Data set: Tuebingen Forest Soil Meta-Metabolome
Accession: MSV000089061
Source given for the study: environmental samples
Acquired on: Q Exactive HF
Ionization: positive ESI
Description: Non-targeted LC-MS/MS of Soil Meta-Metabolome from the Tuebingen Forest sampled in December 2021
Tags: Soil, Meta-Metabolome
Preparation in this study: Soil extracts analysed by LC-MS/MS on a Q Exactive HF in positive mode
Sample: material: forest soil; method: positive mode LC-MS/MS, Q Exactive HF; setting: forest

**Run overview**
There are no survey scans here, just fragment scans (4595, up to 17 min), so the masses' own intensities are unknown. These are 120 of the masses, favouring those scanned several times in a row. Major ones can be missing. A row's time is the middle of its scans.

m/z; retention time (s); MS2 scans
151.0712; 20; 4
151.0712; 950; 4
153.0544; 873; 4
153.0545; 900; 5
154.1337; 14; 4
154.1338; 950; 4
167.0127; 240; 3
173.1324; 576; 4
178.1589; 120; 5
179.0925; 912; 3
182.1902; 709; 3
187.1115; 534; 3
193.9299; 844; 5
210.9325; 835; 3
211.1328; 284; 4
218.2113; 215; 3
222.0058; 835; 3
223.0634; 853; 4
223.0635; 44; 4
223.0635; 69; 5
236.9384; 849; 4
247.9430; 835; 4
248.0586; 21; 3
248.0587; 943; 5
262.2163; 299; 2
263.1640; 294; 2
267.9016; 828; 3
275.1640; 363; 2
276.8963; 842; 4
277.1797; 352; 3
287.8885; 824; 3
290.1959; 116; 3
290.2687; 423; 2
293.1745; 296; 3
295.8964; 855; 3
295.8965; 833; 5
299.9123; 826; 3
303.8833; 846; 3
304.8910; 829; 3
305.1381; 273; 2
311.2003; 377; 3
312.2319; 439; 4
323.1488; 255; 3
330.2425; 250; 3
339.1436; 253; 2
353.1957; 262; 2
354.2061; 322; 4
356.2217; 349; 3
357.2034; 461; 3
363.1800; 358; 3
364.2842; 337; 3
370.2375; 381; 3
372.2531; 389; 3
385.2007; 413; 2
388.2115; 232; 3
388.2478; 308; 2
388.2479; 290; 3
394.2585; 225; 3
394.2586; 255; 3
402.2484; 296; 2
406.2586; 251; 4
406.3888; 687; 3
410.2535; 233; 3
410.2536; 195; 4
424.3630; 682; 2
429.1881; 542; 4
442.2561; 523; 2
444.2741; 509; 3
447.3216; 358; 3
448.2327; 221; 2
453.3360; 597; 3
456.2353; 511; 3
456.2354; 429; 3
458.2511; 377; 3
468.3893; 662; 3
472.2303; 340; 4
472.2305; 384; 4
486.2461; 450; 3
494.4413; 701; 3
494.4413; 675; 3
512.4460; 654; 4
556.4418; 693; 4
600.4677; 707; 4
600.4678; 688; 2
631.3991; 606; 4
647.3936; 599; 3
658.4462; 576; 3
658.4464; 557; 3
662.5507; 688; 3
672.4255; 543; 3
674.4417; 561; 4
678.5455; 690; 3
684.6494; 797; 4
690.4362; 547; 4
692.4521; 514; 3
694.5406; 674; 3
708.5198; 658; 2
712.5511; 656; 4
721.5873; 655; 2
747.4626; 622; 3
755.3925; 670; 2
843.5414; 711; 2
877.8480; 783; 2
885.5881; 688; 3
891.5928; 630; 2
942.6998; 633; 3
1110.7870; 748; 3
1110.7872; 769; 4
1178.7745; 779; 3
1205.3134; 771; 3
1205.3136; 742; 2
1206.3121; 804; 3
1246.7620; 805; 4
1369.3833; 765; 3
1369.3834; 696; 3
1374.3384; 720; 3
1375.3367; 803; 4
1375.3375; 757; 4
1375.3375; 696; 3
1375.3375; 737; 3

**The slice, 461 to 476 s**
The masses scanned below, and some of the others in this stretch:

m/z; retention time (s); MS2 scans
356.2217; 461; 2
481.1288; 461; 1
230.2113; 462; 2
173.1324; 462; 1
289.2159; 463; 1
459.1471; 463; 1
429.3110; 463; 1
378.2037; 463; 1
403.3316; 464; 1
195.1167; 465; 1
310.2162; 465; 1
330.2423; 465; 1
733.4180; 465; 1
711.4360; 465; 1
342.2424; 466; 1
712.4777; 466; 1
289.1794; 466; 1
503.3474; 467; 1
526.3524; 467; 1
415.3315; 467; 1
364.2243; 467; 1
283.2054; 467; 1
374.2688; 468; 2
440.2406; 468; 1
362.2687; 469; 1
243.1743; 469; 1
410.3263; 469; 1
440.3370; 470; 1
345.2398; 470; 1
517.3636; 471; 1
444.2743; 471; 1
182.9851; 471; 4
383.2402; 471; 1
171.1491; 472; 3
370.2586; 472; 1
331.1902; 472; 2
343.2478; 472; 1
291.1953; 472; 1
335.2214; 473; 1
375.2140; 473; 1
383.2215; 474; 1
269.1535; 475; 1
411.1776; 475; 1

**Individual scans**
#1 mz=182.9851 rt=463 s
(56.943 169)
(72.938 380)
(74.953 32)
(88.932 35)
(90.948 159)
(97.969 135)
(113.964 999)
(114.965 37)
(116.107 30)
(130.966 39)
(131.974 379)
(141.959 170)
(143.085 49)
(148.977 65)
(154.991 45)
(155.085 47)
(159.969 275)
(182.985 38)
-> Reads as inorganic or metal-containing ion.

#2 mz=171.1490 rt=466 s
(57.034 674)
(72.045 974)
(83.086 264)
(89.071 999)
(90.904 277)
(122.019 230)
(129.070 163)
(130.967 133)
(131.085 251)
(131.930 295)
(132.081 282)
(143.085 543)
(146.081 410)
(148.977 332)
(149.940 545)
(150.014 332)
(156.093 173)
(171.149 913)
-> C9H19N2O+; most likely C9H18N2O as [M+H]+. No structure assigned.

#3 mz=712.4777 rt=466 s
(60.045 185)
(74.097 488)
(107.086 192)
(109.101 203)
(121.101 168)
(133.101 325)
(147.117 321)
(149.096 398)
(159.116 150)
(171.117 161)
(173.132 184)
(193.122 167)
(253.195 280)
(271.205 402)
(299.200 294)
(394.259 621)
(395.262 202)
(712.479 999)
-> Low-mass fragments fit 149.096 C10H13O+, 109.101 C8H13+, 107.086 C8H11+.

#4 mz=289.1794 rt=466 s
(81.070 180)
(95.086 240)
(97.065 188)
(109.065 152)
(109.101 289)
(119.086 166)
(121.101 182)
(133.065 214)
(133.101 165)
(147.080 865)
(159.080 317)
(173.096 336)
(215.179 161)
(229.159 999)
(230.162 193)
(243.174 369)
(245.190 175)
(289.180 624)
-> Composition C18H25O3+; not identified further.
Peak formulas, by exact mass: 81.070 C6H9+ | 95.086 C7H11+ | 97.065 C6H9O+ | 109.065 C7H9O+ | 109.101 C8H13+ | 119.086 C9H11+ | 133.065 C9H9O+ | 147.080 C10H11O+ | 159.080 C11H11O+ | 173.096 C12H13O+ | 215.179 C16H23+ loss of C2H2O3 | 229.159 C16H21O+ loss of C2H4O2 | 243.174 C17H23O+ loss of CH2O2 | 245.190 C17H25O+ loss of CO2 | 289.180 C18H25O3+ precursor

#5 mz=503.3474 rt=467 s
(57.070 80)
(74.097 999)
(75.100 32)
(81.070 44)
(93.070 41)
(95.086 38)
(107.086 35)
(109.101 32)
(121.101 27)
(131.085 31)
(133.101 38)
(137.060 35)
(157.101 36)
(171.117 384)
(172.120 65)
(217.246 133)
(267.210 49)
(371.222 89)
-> Formula candidates: C29H47N2O5+, score 0.62. Under C29H47N2O5+: fragment formulas: 371.222 C23H31O4+, 93.070 C7H9+, 81.070 C6H9+, 74.097 C4H12N+, 57.070 C4H9+.

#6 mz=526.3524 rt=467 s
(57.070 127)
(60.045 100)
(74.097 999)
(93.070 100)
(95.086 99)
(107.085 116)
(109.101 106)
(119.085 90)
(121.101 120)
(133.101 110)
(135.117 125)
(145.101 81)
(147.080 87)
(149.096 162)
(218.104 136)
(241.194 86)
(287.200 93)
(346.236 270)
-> Tentative composition C32H48NO5+.
Peak formulas, by exact mass: 57.070 C4H9+ | 60.045 C2H6NO+ | 74.097 C4H12N+ | 93.070 C7H9+ | 95.086 C7H11+ | 107.085 C8H11+ | 109.101 C8H13+ | 119.085 C9H11+ | 147.080 C10H11O+ | 149.096 C10H13O+

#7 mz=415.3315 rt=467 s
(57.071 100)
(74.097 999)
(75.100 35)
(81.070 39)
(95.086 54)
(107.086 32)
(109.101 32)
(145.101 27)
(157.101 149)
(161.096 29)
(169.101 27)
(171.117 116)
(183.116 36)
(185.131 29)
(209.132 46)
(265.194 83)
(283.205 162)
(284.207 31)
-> Tentative composition C26H43N2O2+.
Peak formulas, by exact mass: 57.071 C4H9+ | 74.097 C4H12N+ | 95.086 C7H11+ | 157.101 C12H13+ | 209.132 C16H17+ | 283.205 C20H27O+

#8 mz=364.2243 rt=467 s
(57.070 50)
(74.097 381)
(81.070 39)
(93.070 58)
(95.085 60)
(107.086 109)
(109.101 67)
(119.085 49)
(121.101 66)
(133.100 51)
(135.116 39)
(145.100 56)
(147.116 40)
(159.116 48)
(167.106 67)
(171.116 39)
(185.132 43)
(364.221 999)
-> Low-mass fragments fit 119.085 C9H11+, 109.101 C8H13+, 107.086 C8H11+, 95.085 C7H11+, 93.070 C7H9+, 81.070 C6H9+, 57.070 C4H9+.

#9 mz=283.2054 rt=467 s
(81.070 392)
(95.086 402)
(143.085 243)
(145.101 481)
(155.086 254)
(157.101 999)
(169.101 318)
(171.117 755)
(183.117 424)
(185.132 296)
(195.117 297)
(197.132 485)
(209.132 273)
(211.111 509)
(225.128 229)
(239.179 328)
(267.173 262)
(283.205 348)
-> Composition C20H27O+; not identified further.
Peak formulas, by exact mass: 81.070 C6H9+ | 95.086 C7H11+ | 143.085 C11H11+ | 155.086 C12H11+ | 157.101 C12H13+ | 169.101 C13H13+ | 183.117 C14H15+ | 185.132 C14H17+ loss of C6H10O | 195.117 C15H15+ loss of C5H12O | 197.132 C15H17+ loss of C5H10O | 209.132 C16H17+ loss of C4H10O | 211.111 C15H15O+ loss of C5H12 | 225.128 C16H17O+ loss of C4H10 | 239.179 C18H23+ loss of C2H4O | 283.205 C20H27O+ precursor

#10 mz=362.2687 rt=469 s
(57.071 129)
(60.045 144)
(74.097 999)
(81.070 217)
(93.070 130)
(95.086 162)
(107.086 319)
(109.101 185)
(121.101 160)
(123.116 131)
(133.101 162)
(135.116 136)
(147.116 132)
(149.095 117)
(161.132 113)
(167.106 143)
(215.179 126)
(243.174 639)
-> Composition C22H36NO3+; not identified further.
Peak formulas, by exact mass: 57.071 C4H9+ | 60.045 C2H6NO+ | 74.097 C4H12N+ | 81.070 C6H9+ | 93.070 C7H9+ | 95.086 C7H11+ | 107.086 C8H11+ | 109.101 C8H13+ | 123.116 C9H15+ | 149.095 C10H13O+ | 161.132 C12H17+ | 167.106 C10H15O2+ | 215.179 C16H23+ | 243.174 C17H23O+

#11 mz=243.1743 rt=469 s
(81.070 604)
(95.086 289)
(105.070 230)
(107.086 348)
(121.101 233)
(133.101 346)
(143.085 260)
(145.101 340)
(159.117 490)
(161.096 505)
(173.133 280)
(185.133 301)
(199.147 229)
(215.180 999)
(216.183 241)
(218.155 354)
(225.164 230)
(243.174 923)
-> Composition C17H23O+; not identified further.
Peak formulas, by exact mass: 81.070 C6H9+ | 95.086 C7H11+ | 105.070 C8H9+ | 107.086 C8H11+ | 143.085 C11H11+ | 161.096 C11H13O+ loss of C6H10 | 185.133 C14H17+ loss of C3H6O | 199.147 C15H19+ loss of C2H4O | 215.180 C16H23+ loss of CO | 225.164 C17H21+ loss of H2O | 243.174 C17H23O+ precursor

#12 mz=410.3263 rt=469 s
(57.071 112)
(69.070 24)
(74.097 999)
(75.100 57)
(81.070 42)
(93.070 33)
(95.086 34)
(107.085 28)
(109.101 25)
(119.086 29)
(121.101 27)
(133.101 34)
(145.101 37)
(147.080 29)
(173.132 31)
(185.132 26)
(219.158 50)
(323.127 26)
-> Composition C24H44NO4+; not identified further.
Peak formulas, by exact mass: 57.071 C4H9+ | 81.070 C6H9+ | 219.158 C11H23O4+

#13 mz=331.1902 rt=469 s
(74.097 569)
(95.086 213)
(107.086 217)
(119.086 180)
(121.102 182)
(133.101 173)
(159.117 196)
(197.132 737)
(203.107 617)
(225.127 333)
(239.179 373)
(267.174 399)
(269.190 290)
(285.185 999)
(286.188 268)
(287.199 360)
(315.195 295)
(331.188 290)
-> C20H27O4+; most likely C20H26O4 as [M+H]+. No structure assigned.
Peak formulas, by exact mass: 95.086 C7H11+ | 107.086 C8H11+ | 119.086 C9H11+ | 197.132 C15H17+ | 203.107 C13H15O2+ | 225.127 C16H17O+ | 239.179 C18H23+ loss of C2H4O4 | 267.174 C19H23O+ loss of CH2O2 + H2O | 269.190 C19H25O+ loss of CH2O3 | 285.185 C19H25O2+ loss of CH2O2 | 331.188 C20H27O4+ precursor

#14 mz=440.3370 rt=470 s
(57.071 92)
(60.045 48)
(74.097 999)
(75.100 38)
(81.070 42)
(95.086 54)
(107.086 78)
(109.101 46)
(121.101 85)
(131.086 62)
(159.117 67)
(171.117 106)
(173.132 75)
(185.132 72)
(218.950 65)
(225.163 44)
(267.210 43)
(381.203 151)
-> Composition C25H46NO5+; not identified further.
Peak formulas, by exact mass: 57.071 C4H9+ | 81.070 C6H9+ | 95.086 C7H11+ | 107.086 C8H11+ | 109.101 C8H13+ | 185.132 C14H17+ | 225.163 C17H21+

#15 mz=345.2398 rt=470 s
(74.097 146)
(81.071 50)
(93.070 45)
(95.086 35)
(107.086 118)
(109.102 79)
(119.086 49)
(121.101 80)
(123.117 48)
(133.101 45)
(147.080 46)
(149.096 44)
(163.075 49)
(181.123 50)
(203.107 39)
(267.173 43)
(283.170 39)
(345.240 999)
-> C20H34NaO3+; most likely C20H34O3 as [M+Na]+. No structure assigned.
Peak formulas, by exact mass: 81.071 C6H9+ | 93.070 C7H9+ | 95.086 C7H11+ | 107.086 C8H11+ | 109.102 C8H13+ | 119.086 C9H11+ | 123.117 C9H15+ | 147.080 C10H11O+ | 149.096 C10H13O+ | 163.075 C10H11O2+ | 181.123 C11H17O2+ | 345.240 C20H34NaO3+ precursor

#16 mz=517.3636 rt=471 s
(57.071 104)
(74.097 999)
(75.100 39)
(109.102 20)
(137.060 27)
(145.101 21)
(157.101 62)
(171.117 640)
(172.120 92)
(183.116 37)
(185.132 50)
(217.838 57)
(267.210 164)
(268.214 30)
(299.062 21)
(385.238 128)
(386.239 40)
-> Tentative composition C33H50NaO3+. This ion alone may not settle the call. Much of the strong signal is not assigned to this ion.

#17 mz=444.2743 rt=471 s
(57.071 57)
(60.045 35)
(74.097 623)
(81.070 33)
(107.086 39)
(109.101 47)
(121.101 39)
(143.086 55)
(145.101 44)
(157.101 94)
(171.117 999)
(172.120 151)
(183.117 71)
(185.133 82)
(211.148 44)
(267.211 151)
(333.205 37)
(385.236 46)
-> Tentative composition C26H38NO5+.
Peak formulas, by exact mass: 57.071 C4H9+ | 74.097 C4H12N+ | 109.101 C8H13+ | 143.086 C11H11+ | 157.101 C12H13+ | 183.117 C14H15+ | 185.133 C14H17+ | 211.148 C16H19+ | 267.211 C20H27+

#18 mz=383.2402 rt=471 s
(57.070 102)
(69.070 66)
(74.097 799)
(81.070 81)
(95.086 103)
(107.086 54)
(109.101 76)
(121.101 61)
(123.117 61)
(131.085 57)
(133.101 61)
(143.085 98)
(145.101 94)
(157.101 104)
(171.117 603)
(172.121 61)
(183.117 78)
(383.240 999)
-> Tentative composition C19H36NaO6+. This ion alone may not settle the call.
Peak formulas, by exact mass: 57.070 C4H9+ | 69.070 C5H9+ | 81.070 C6H9+ | 95.086 C7H11+ | 107.086 C8H11+ | 109.101 C8H13+ | 123.117 C9H15+ | 143.085 C11H11+ | 157.101 C12H13+ | 183.117 C14H15+ | 383.240 C19H36NaO6+ precursor

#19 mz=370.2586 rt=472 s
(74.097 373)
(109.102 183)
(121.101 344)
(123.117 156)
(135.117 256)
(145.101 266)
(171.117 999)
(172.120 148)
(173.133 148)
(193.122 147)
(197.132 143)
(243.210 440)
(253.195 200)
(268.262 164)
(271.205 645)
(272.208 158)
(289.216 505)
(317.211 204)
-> Composition C20H36NO5+; not identified further.
Peak formulas, by exact mass: 109.102 C8H13+ | 123.117 C9H15+ | 193.122 C12H17O2+ | 197.132 C15H17+ | 243.210 C18H27+ | 253.195 C19H25+ | 271.205 C19H27O+ | 289.216 C19H29O2+ | 317.211 C20H29O3+ loss of 2 H2O + NH3

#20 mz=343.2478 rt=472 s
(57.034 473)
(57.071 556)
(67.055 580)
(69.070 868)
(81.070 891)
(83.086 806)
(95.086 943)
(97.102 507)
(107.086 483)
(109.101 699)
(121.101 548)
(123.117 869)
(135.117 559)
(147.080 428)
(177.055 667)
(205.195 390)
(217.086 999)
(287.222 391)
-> C19H35O5+; most likely C19H34O5 as [M+H]+. No structure assigned.
Peak formulas, by exact mass: 57.034 C3H5O+ | 57.071 C4H9+ | 67.055 C5H7+ | 69.070 C5H9+ | 81.070 C6H9+ | 83.086 C6H11+ | 95.086 C7H11+ | 97.102 C7H13+ | 107.086 C8H11+ | 109.101 C8H13+ | 123.117 C9H15+ | 147.080 C10H11O+ | 205.195 C15H25+ | 287.222 C16H31O4+ loss of C3H4O

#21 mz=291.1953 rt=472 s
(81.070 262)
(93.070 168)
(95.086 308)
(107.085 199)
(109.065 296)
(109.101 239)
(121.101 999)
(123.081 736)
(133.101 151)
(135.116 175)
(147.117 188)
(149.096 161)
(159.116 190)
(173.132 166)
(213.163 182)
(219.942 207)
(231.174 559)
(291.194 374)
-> C18H27O3+; most likely C18H26O3 as [M+H]+. No structure assigned.
Ranked candidates for C18H26O3 [M+H]+: COC(=O)C1(C)CCCC2(C)C3CCC(=O)C=C3CCC12: 0.28 | COC(=O)C1(C)CCCC2(C)C3=CC(=O)CCC3CCC12: 0.06 | C=C1CCC2C(C(=O)OC)CCCC2(C)C1C=CC(C)=O: 0.05 | something else: 0.61
Peak formulas, by exact mass: 81.070 C6H9+ | 93.070 C7H9+ | 95.086 C7H11+ | 107.085 C8H11+ | 109.065 C7H9O+ | 109.101 C8H13+ | 123.081 C8H11O+ | 149.096 C10H13O+ | 213.163 C16H21+ loss of C2H6O3 | 231.174 C16H23O+ loss of C2H4O2 | 291.194 C18H27O3+ precursor

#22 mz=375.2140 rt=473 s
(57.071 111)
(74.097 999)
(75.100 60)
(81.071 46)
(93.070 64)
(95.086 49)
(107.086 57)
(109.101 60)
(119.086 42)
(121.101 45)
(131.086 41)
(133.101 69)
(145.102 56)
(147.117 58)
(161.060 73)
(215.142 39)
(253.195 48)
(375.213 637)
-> Composition C20H32NaO5+; not identified further. This scan alone may not settle the call. Much of the strong signal is not assigned to this ion.

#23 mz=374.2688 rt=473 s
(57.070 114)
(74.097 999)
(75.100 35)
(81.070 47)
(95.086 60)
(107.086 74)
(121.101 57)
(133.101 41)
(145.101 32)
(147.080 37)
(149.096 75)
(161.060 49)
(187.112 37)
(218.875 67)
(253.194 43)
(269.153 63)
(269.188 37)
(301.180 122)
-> Composition C23H36NO3+; not identified further.
Peak formulas, by exact mass: 57.070 C4H9+ | 74.097 C4H12N+ | 81.070 C6H9+ | 95.086 C7H11+ | 107.086 C8H11+ | 149.096 C10H13O+ | 161.060 C10H9O2+ | 301.180 C19H25O3+ loss of C4H11N

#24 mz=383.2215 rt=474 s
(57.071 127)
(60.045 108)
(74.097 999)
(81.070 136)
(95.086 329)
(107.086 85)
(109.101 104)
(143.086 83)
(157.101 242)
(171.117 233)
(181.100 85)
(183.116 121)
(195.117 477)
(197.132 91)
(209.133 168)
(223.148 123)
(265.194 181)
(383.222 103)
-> Tentative composition C24H31O4+.
Peak formulas, by exact mass: 57.071 C4H9+ | 81.070 C6H9+ | 95.086 C7H11+ | 107.086 C8H11+ | 109.101 C8H13+ | 143.086 C11H11+ | 157.101 C12H13+ | 181.100 C14H13+ | 183.116 C14H15+ | 195.117 C15H15+ | 197.132 C15H17+ | 209.133 C16H17+ | 223.148 C17H19+ | 265.194 C20H25+ | 383.222 C24H31O4+ precursor

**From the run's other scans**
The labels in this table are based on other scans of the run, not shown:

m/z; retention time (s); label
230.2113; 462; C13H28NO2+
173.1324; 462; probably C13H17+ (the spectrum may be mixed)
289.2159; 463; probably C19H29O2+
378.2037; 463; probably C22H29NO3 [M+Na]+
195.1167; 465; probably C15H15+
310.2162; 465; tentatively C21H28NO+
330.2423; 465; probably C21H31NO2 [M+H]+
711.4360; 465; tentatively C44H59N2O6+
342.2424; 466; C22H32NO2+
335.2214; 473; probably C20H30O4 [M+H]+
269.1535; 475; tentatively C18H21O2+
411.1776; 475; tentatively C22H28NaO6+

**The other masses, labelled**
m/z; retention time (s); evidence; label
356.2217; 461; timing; probably [M+H]+ of the molecule that gives 378.2037 (C22H29NO3)
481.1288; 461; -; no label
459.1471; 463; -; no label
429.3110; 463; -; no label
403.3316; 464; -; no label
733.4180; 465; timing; probably [2M+Na]+ of the molecule that gives 378.2037 (C22H29NO3)
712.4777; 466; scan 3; no label
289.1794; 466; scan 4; C18H25O3+
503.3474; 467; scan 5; no label
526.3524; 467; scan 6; tentatively C32H48NO5+
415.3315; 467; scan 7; tentatively C26H43N2O2+
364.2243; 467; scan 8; no label
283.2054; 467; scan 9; C20H27O+
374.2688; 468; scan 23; C23H36NO3+
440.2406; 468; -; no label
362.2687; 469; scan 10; C22H36NO3+
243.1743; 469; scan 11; C17H23O+
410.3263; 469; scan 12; C24H44NO4+
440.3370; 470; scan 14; C25H46NO5+
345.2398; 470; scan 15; probably C20H34O3 [M+Na]+
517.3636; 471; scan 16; tentatively C33H50NaO3+ (the spectrum may be mixed)
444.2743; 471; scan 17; tentatively C26H38NO5+
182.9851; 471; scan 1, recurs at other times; probably an inorganic or metal-containing ion (perhaps background, or a peak's tail)
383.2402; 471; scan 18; tentatively C19H36NaO6+
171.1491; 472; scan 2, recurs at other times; probably C9H18N2O [M+H]+ (perhaps background, or a peak's tail)
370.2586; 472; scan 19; C20H36NO5+
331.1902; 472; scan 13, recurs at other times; probably C20H26O4 [M+H]+ (perhaps background, or a peak's tail)
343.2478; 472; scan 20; probably C19H34O5 [M+H]+
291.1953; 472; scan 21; probably C18H26O3 [M+H]+
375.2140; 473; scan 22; probably C20H32NaO5+ (the spectrum may be mixed)
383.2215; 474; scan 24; tentatively C24H31O4+

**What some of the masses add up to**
- At 463 s, 3 masses probably come from one molecule, C22H29NO3: 378.2037 [M+Na]+, 356.2217 [M+H]+ and 733.4180 [2M+Na]+.